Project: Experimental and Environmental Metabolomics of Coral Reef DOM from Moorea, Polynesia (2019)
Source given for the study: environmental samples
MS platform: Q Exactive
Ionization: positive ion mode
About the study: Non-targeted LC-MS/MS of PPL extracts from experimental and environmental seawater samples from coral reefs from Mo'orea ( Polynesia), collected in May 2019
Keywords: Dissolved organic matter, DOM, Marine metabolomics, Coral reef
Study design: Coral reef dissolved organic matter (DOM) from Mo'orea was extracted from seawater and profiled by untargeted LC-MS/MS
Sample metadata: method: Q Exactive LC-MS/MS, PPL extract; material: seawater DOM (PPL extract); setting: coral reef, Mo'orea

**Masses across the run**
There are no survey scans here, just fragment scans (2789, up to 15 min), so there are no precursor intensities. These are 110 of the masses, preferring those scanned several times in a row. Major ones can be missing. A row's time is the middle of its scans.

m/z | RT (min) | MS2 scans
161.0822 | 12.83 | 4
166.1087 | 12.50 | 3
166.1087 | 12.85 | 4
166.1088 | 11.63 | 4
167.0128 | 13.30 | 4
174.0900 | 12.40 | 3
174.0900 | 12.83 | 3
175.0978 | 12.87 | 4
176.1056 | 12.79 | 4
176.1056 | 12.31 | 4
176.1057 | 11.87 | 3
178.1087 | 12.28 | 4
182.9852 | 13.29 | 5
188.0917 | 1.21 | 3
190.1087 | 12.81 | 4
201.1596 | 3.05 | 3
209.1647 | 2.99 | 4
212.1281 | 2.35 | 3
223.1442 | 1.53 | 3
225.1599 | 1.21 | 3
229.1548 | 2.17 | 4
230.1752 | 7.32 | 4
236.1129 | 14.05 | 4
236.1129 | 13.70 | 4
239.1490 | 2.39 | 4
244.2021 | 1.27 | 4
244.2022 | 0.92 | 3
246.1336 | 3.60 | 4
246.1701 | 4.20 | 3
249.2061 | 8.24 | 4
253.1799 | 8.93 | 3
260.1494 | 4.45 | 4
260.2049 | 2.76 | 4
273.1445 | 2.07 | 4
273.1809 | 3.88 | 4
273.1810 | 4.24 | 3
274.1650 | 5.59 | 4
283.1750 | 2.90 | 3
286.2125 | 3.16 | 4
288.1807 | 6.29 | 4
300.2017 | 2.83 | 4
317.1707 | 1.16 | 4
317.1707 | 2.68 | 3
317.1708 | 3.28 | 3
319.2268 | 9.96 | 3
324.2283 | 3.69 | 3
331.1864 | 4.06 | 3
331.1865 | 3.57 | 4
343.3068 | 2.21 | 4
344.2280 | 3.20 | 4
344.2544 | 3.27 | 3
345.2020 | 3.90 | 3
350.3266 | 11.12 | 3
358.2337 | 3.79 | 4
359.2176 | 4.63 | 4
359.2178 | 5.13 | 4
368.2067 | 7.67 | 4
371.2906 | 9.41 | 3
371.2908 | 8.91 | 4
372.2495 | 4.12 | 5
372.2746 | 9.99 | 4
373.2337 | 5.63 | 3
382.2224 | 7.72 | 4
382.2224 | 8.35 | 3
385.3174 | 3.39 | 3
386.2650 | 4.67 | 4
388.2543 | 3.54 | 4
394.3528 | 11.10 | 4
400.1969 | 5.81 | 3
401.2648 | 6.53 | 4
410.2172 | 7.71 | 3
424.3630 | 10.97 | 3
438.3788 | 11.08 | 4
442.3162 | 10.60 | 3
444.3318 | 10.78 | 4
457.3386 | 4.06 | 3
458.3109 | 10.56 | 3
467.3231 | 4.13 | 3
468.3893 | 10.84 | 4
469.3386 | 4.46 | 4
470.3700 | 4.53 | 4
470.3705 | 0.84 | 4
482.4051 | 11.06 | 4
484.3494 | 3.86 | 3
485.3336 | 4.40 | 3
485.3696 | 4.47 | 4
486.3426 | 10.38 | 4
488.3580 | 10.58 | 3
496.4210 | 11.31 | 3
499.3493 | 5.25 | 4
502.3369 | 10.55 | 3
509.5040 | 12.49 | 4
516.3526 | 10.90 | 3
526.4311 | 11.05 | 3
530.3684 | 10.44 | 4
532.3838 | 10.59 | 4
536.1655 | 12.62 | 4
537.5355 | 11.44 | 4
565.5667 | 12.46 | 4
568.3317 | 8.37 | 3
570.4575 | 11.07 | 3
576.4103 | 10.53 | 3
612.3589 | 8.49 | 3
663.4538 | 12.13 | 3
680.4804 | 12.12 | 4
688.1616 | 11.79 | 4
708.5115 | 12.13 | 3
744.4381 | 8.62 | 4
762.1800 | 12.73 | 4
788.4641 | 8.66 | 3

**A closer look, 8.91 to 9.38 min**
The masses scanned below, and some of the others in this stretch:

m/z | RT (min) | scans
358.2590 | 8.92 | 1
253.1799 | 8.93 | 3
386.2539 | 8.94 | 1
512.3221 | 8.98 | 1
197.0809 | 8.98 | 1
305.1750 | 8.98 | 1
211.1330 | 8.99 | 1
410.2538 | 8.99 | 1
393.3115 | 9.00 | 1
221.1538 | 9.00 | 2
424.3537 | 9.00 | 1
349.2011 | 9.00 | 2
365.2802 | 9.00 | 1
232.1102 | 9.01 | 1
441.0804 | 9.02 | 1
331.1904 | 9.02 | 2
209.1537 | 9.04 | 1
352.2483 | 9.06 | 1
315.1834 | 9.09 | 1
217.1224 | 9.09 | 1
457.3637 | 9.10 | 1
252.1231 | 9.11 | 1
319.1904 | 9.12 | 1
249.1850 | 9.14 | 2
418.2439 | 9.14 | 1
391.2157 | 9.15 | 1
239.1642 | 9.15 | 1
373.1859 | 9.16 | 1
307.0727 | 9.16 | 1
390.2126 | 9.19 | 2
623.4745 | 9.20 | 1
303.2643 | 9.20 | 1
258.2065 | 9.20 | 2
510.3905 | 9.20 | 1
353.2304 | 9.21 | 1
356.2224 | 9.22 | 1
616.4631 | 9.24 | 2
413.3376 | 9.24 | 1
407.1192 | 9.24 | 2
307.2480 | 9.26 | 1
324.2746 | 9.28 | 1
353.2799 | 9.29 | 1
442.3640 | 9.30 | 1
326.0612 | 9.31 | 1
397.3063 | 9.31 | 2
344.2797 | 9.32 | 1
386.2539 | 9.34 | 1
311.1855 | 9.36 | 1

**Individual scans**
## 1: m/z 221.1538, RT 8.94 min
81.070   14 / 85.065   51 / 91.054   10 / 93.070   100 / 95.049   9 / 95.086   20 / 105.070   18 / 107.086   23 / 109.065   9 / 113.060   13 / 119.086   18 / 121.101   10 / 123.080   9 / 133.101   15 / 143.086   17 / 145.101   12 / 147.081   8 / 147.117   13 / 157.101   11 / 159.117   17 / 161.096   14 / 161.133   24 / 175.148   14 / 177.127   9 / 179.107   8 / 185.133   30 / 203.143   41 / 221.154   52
Composition C14H21O2+; not identified further.
Peak formulas, by exact mass:
81.070 C6H9+
85.065 C5H9O+
91.054 C7H7+
93.070 C7H9+
95.049 C6H7O+
95.086 C7H11+
105.070 C8H9+
107.086 C8H11+
109.065 C7H9O+
113.060 C6H9O2+
119.086 C9H11+
121.101 C9H13+
123.080 C8H11O+ (C6H10O lost)
133.101 C10H13+ (C4H8O2 lost)
143.086 C11H11+
145.101 C11H13+ (C3H8O2 lost)
147.081 C10H11O+ (C4H10O lost)
147.117 C11H15+ (C3H6O2 lost)
157.101 C12H13+
159.117 C12H15+ (C2H6O2 lost)
161.096 C11H13O+ (C3H8O lost)
161.133 C12H17+ (C2H4O2 lost)
175.148 C13H19+ (CH2O2 lost)
177.127 C12H17O+ (C2H4O lost)
179.107 C11H15O2+ (C3H6 lost)
185.133 C14H17+ (2 H2O lost)
203.143 C14H19O+ (H2O lost)
221.154 precursor

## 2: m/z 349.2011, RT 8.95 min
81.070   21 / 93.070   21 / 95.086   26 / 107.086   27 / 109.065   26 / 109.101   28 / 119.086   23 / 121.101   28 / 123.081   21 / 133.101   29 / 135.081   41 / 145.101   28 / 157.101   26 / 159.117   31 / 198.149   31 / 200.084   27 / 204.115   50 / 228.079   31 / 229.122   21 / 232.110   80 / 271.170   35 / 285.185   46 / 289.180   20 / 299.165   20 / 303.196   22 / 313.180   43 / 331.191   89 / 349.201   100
Composition C20H29O5+; not identified further.
Peak formulas, by exact mass:
81.070 C6H9+
93.070 C7H9+
95.086 C7H11+
107.086 C8H11+
109.065 C7H9O+
109.101 C8H13+
119.086 C9H11+
121.101 C9H13+
123.081 C8H11O+
133.101 C10H13+
135.081 C9H11O+
145.101 C11H13+
157.101 C12H13+
159.117 C12H15+
200.084 C13H12O2+•
204.115 C13H16O2+•
229.122 C15H17O2+
232.110 C14H16O3+•
271.170 C18H23O2+ (C2H6O3 lost)
285.185 C19H25O2+ (CH2O2 + H2O lost)
289.180 C18H25O3+ (C2H4O2 lost)
299.165 C19H23O3+
303.196 C19H27O3+ (CH2O2 lost)
313.180 C20H25O3+ (2 H2O lost)
331.191 C20H27O4+ (H2O lost)
349.201 precursor

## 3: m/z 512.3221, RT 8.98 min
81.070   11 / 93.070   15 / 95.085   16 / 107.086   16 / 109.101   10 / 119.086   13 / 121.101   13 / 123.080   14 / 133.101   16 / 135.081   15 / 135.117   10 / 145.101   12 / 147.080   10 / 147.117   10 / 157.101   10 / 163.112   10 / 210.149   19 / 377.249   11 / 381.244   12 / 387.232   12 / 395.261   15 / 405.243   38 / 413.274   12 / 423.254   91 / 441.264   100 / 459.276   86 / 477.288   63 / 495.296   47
Likely formula C27H42O8 ([M+NH4]+, ion C27H46NO8+).
Peak formulas, by exact mass:
81.070 C6H9+
93.070 C7H9+
95.085 C7H11+
107.086 C8H11+
109.101 C8H13+
119.086 C9H11+
121.101 C9H13+
123.080 C8H11O+
133.101 C10H13+
135.081 C9H11O+
135.117 C10H15+
145.101 C11H13+
147.080 C10H11O+
147.117 C11H15+
157.101 C12H13+
163.112 C11H15O+
210.149 C12H20NO2+
381.244 C25H33O3+
423.254 C27H35O4+
441.264 C27H37O5+
495.296 C27H43O8+ (NH3 lost)

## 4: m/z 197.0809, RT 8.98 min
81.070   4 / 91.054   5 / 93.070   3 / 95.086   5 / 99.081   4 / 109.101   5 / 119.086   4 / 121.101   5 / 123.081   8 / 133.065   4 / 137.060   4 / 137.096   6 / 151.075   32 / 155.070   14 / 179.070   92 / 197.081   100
Tentative: Xanthoxylin (C10H12O4, [M+H]+), COc1cc(O)c(C(C)=O)c(OC)c1, or a close isomer. Class: Organic oxygen compounds > Organooxygen compounds.
Peak formulas, by exact mass:
91.054 C7H7+
93.070 C7H9+
123.081 C8H11O+ (C2H2O3 lost)
133.065 C9H9O+ (CH2O2 + H2O lost)
137.060 C8H9O2+ (C2H4O2 lost)
151.075 C9H11O2+ (CH2O2 lost)
155.070 C8H11O3+ (C2H2O lost)
179.070 C10H11O3+ (H2O lost)
197.081 precursor

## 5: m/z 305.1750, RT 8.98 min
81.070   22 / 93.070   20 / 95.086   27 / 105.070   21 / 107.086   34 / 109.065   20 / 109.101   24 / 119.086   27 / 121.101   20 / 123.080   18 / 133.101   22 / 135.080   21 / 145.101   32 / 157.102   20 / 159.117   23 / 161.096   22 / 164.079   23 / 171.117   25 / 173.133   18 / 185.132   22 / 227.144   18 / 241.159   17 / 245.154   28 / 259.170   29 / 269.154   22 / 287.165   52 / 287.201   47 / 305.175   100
Composition C18H25O4+; not identified further.
Peak formulas, by exact mass:
81.070 C6H9+
93.070 C7H9+
95.086 C7H11+
105.070 C8H9+
107.086 C8H11+
109.065 C7H9O+
109.101 C8H13+
119.086 C9H11+
121.101 C9H13+
123.080 C8H11O+
133.101 C10H13+
135.080 C9H11O+
145.101 C11H13+
157.102 C12H13+
159.117 C12H15+
161.096 C11H13O+
171.117 C13H15+
173.133 C13H17+
185.132 C14H17+
241.159 C17H21O+ (CH2O2 + H2O lost)
245.154 C16H21O2+ (C2H4O2 lost)
259.170 C17H23O2+ (CH2O2 lost)
269.154 C18H21O2+ (2 H2O lost)
287.165 C18H23O3+ (H2O lost)
305.175 precursor

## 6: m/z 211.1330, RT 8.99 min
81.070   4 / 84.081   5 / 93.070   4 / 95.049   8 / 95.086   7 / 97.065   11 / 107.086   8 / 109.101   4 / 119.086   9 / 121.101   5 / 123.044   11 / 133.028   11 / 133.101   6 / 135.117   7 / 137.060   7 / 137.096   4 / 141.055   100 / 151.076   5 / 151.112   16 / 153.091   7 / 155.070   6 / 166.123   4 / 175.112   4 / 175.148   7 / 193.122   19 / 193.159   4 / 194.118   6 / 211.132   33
Composition C12H19O3+; not identified further.
Peak formulas, by exact mass:
95.049 C6H7O+
95.086 C7H11+
97.065 C6H9O+
107.086 C8H11+
109.101 C8H13+
119.086 C9H11+ (C3H8O3 lost)
121.101 C9H13+ (C3H6O3 lost)
123.044 C7H7O2+ (C5H12O lost)
133.101 C10H13+ (C2H6O3 lost)
135.117 C10H15+ (C2H4O3 lost)
137.060 C8H9O2+ (C4H10O lost)
141.055 C7H9O3+ (C5H10 lost)
151.076 C9H11O2+ (C3H8O lost)
151.112 C10H15O+ (C2H4O2 lost)
153.091 C9H13O2+ (C3H6O lost)
155.070 C8H11O3+ (C4H8 lost)
193.122 C12H17O2+ (H2O lost)
211.132 precursor

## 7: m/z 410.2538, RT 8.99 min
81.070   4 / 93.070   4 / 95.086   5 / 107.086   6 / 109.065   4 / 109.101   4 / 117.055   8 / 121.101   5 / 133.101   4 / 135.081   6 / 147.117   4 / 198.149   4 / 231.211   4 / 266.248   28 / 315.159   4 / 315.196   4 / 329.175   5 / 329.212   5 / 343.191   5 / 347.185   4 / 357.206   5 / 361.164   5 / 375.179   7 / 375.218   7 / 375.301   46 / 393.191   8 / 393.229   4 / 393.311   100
Best ion formula, uncertain: C22H36NO6+. Some main peaks are unassigned, so the spectrum may be mixed.

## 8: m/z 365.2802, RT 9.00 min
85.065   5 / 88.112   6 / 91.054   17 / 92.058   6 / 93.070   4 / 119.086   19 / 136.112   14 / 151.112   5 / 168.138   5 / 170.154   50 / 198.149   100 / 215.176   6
Likely formula C21H36N2O3 ([M+H]+, ion C21H37N2O3+).
Peak formulas, by exact mass:
85.065 C5H9O+
88.112 C5H14N+
91.054 C7H7+
93.070 C7H9+
119.086 C9H11+
136.112 C9H14N+
151.112 C10H15O+
168.138 C10H18NO+
170.154 C10H20NO+
198.149 C11H20NO2+
215.176 C11H23N2O2+

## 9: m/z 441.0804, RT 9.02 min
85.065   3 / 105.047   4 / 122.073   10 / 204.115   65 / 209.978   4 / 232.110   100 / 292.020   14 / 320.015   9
Formula candidates: C20H23Cl2N2O3S+ 0.39. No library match.

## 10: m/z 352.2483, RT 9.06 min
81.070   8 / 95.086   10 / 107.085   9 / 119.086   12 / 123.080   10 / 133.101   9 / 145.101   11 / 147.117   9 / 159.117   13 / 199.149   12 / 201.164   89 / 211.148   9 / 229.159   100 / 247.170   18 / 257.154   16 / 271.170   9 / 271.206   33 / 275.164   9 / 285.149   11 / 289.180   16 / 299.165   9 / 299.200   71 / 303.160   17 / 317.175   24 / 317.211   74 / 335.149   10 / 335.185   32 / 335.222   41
Likely formula C20H30O4 ([M+NH4]+, ion C20H34NO4+).
Peak formulas, by exact mass:
81.070 C6H9+
95.086 C7H11+
107.085 C8H11+
119.086 C9H11+
123.080 C8H11O+
133.101 C10H13+
145.101 C11H13+
147.117 C11H15+
159.117 C12H15+
201.164 C15H21+
247.170 C16H23O2+
257.154 C17H21O2+
271.170 C18H23O2+
271.206 C19H27O+
275.164 C17H23O3+
289.180 C18H25O3+
299.200 C20H27O2+ (2 H2O + NH3 lost)
317.211 C20H29O3+ (H2O + NH3 lost)
335.222 C20H31O4+ (NH3 lost)

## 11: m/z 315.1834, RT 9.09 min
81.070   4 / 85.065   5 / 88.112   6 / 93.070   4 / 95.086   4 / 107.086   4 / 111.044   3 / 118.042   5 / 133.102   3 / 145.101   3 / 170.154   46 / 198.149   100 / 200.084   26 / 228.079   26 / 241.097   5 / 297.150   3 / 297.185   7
Fragments with one fitting formula: 170.154 C10H20NO+, 88.112 C5H14N+, 85.065 C5H9O+. No formula scored well. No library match.

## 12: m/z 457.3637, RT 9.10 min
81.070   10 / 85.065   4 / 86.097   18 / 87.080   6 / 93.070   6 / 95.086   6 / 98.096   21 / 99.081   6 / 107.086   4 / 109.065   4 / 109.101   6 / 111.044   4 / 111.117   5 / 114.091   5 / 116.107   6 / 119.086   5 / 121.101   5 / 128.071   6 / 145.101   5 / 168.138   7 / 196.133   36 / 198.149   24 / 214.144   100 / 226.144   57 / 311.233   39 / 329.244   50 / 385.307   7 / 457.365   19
Best ion formula, uncertain: C25H49N2O5+.
Peak formulas, by exact mass:
81.070 C6H9+
86.097 C5H12N+
87.080 C5H11O+
93.070 C7H9+
95.086 C7H11+
98.096 C6H12N+
99.081 C6H11O+
107.086 C8H11+
109.065 C7H9O+
109.101 C8H13+
111.044 C6H7O2+
111.117 C8H15+
114.091 C6H12NO+
116.107 C6H14NO+
119.086 C9H11+
121.101 C9H13+
128.071 C6H10NO2+
145.101 C11H13+
168.138 C10H18NO+
196.133 C11H18NO2+
198.149 C11H20NO2+
214.144 C11H20NO3+
226.144 C12H20NO3+
311.233 C17H31N2O3+
329.244 C17H33N2O4+
385.307 C21H41N2O4+ (C4H8O lost)
457.365 precursor

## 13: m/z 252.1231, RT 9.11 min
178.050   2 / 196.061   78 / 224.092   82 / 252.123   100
Likely CCOC(=O)c1cc(C(=O)OCC)c(C)nc1C (C13H17NO4, [M+H]+). Likely class: Pyridines and derivatives.
Peak formulas, by exact mass:
196.061 C9H10NO4+ (C4H8 lost)
224.092 C11H14NO4+ (C2H4 lost)
252.123 precursor
Structure candidates for C13H17NO4 [M+H]+, most likely first:
CCOC(=O)c1cc(C(=O)OCC)c(C)nc1C 73%
diethyl 2-ethylpyridine-3,5-dicarboxylate, CCOC(=O)c1cnc(CC)c(C(=O)OCC)c1 8%
not listed 19%

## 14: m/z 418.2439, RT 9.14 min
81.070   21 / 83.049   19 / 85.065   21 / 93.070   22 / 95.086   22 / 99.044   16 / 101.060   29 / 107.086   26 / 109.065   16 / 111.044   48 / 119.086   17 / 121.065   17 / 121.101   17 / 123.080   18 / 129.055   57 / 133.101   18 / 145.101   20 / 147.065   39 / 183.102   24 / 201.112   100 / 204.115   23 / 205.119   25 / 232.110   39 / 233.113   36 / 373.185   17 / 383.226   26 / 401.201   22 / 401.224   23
Composition C20H36NO8+; not identified further. A better scan would help confirm this.
Peak formulas, by exact mass:
81.070 C6H9+
83.049 C5H7O+
85.065 C5H9O+
93.070 C7H9+
95.086 C7H11+
99.044 C5H7O2+
101.060 C5H9O2+
107.086 C8H11+
109.065 C7H9O+
111.044 C6H7O2+
119.086 C9H11+
121.065 C8H9O+
121.101 C9H13+
123.080 C8H11O+
129.055 C6H9O3+
133.101 C10H13+
145.101 C11H13+
147.065 C6H11O4+
183.102 C10H15O3+
201.112 C10H17O4+
204.115 C13H16O2+•
373.185 C18H29O8+ (C2H7N lost)

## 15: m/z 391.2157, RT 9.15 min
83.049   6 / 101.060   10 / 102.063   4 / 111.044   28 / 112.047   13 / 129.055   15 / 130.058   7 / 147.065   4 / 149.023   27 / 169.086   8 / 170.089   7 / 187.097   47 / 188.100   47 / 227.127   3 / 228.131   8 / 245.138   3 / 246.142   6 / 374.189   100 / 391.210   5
Composition C18H32NO8+; not identified further. What was isolated is the M+1 isotope of that ion.

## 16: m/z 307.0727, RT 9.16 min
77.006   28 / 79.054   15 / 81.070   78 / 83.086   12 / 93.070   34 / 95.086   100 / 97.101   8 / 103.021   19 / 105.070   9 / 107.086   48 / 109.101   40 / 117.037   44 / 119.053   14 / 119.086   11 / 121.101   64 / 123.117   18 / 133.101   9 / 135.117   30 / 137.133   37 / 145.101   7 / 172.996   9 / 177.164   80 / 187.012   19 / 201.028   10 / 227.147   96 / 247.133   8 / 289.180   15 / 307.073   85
Fragments with one fitting formula: 145.101 C11H13+, 133.101 C10H13+, 121.101 C9H13+, 119.086 C9H11+, 109.101 C8H13+, 107.086 C8H11+, 105.070 C8H9+, 97.101 C7H13+, 95.086 C7H11+, 93.070 C7H9+, 83.086 C6H11+, 81.070 C6H9+, 79.054 C6H7+. No formula scored well. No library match.

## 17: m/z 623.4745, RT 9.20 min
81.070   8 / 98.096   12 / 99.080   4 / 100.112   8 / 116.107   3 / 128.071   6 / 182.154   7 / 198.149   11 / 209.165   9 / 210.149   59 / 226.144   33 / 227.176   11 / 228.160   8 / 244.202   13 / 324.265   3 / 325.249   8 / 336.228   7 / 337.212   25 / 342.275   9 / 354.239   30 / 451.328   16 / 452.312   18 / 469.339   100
Fragments with one fitting formula: 128.071 C6H10NO2+, 100.112 C6H14N+, 98.096 C6H12N+, 81.070 C6H9+. Formula candidates: C34H63N4O6+ 0.11. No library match.

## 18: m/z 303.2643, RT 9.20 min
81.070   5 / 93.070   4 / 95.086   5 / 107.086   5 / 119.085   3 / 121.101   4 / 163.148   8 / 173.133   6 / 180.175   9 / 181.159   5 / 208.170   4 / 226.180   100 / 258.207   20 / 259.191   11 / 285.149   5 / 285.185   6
Best ion formula, uncertain: C16H35N2O3+.
Peak formulas, by exact mass:
81.070 C6H9+
95.086 C7H11+
107.086 C8H11+
121.101 C9H13+
163.148 C12H19+
226.180 C13H24NO2+
258.207 C14H28NO3+ (C2H7N lost)

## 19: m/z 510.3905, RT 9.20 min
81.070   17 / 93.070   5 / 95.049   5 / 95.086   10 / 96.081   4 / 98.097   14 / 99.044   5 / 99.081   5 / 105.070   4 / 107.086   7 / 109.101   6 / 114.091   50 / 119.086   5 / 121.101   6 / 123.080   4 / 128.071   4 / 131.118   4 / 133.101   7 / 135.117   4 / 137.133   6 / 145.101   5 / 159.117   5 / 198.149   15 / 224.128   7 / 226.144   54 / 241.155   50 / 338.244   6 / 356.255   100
Best ion formula, uncertain: C28H52N3O5+.
Peak formulas, by exact mass:
81.070 C6H9+
93.070 C7H9+
95.049 C6H7O+
95.086 C7H11+
96.081 C6H10N+
98.097 C6H12N+
99.044 C5H7O2+
99.081 C6H11O+
105.070 C8H9+
107.086 C8H11+
109.101 C8H13+
114.091 C6H12NO+
119.086 C9H11+
121.101 C9H13+
123.080 C8H11O+
131.118 C6H15N2O+
133.101 C10H13+
135.117 C10H15+
137.133 C10H17+
145.101 C11H13+
159.117 C12H15+
198.149 C11H20NO2+
224.128 C12H18NO3+
226.144 C12H20NO3+
241.155 C12H21N2O3+
338.244 C18H32N3O3+
356.255 C18H34N3O4+

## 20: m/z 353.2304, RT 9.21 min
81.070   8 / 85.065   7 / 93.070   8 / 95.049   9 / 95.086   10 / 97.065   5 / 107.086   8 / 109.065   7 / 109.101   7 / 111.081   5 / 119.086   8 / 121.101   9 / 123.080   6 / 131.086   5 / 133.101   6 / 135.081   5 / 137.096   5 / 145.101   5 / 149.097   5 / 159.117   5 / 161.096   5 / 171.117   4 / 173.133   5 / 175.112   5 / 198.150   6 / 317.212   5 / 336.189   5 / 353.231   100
Likely formula C18H34O5 ([M+Na]+, ion C18H34NaO5+). A better scan would help confirm this.
Peak formulas, by exact mass:
81.070 C6H9+
85.065 C5H9O+
93.070 C7H9+
95.049 C6H7O+
95.086 C7H11+
97.065 C6H9O+
107.086 C8H11+
109.065 C7H9O+
109.101 C8H13+
111.081 C7H11O+
119.086 C9H11+
121.101 C9H13+
123.080 C8H11O+
131.086 C10H11+
133.101 C10H13+
135.081 C9H11O+
137.096 C9H13O+
145.101 C11H13+
149.097 C10H13O+
159.117 C12H15+
161.096 C11H13O+
171.117 C13H15+
173.133 C13H17+
175.112 C12H15O+
353.231 precursor

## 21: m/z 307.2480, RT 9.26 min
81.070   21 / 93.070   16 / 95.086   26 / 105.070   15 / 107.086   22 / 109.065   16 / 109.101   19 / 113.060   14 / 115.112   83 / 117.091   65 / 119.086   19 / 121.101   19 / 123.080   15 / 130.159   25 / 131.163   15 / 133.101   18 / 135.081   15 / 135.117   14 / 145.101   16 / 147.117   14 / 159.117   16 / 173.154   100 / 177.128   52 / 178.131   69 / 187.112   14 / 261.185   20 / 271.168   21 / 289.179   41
Likely formula C16H34O5 ([M+H]+, ion C16H35O5+).
Peak formulas, by exact mass:
81.070 C6H9+
93.070 C7H9+
95.086 C7H11+
105.070 C8H9+
107.086 C8H11+
109.065 C7H9O+
109.101 C8H13+
113.060 C6H9O2+
115.112 C7H15O+
117.091 C6H13O2+
119.086 C9H11+
121.101 C9H13+
123.080 C8H11O+
133.101 C10H13+
135.081 C9H11O+
135.117 C10H15+
145.101 C11H13+
147.117 C11H15+
159.117 C12H15+
173.154 C10H21O2+
Structure candidates for C16H34O5 [M+H]+, most likely first:
CCCCOCC(C)OCC(C)OCC(C)OCC(C)O 9%
2-[2-[2-(2-butoxypropoxy)propoxy]propoxy]propan-1-ol, CCCCOC(C)COC(C)COC(C)COC(C)CO 4%
not listed 87%

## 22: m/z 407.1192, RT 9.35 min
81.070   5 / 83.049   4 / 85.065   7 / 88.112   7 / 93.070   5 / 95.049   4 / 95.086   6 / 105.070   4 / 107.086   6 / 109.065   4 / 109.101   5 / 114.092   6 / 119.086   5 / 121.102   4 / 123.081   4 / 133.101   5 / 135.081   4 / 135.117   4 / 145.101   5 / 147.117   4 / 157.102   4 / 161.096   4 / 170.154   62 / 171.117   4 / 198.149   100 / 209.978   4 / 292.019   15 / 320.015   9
Fragments with one fitting formula: 170.154 C10H20NO+, 114.092 C6H12NO+, 107.086 C8H11+, 95.086 C7H11+, 88.112 C5H14N+, 85.065 C5H9O+, 81.070 C6H9+. Formula candidates: C20H24ClN2O3S+ 0.43. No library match.

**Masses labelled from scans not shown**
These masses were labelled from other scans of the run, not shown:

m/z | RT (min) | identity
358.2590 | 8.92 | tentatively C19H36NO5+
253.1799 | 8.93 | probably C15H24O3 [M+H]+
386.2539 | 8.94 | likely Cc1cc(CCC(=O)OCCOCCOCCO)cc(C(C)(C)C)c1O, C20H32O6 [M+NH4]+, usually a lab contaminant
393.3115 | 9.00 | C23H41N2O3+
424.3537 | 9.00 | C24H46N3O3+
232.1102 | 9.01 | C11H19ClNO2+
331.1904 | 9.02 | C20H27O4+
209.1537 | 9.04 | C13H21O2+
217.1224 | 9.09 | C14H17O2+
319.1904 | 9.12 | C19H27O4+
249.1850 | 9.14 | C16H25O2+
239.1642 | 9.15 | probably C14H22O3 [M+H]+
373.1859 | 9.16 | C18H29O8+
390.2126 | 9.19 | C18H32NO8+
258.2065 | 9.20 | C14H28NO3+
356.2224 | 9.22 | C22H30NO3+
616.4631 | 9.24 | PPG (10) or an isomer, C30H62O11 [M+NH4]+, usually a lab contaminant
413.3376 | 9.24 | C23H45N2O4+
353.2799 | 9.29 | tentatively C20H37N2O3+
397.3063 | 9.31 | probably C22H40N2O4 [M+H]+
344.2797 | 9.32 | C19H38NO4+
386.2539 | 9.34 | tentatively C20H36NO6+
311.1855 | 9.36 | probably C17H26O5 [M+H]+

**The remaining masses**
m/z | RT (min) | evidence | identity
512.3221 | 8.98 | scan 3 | probably C27H42O8 [M+NH4]+
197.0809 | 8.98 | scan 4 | tentatively Xanthoxylin or an isomer, C10H12O4 [M+H]+
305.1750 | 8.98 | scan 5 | C18H25O4+
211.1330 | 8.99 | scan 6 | C12H19O3+
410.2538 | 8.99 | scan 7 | tentatively C22H36NO6+ (the spectrum may be mixed)
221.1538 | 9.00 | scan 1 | C14H21O2+
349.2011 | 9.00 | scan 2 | C20H29O5+
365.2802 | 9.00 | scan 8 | probably C21H36N2O3 [M+H]+
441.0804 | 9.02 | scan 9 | unknown
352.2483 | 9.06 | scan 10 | probably C20H30O4 [M+NH4]+
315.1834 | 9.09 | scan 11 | unknown
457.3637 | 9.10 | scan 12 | tentatively C25H49N2O5+
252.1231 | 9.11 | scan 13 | likely CCOC(=O)c1cc(C(=O)OCC)c(C)nc1C, C13H17NO4 [M+H]+
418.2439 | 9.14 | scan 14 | probably C20H36NO8+
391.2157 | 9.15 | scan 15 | perhaps an isotope peak of C18H32NO8+
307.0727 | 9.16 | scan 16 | unknown
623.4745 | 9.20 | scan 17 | unknown
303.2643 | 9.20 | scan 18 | tentatively C16H35N2O3+
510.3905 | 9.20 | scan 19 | tentatively C28H52N3O5+
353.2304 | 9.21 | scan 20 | probably C18H34O5 [M+Na]+
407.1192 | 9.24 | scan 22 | unknown
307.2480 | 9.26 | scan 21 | probably C16H34O5 [M+H]+
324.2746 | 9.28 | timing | probably [M+NH4]+ of the molecule that gives 307.2480 (C16H34O5)
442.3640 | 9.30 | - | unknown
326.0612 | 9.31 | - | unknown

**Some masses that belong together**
- At 9.26 min, 2 masses probably come from one molecule, C16H34O5: 307.2480 [M+H]+ and 324.2746 [M+NH4]+.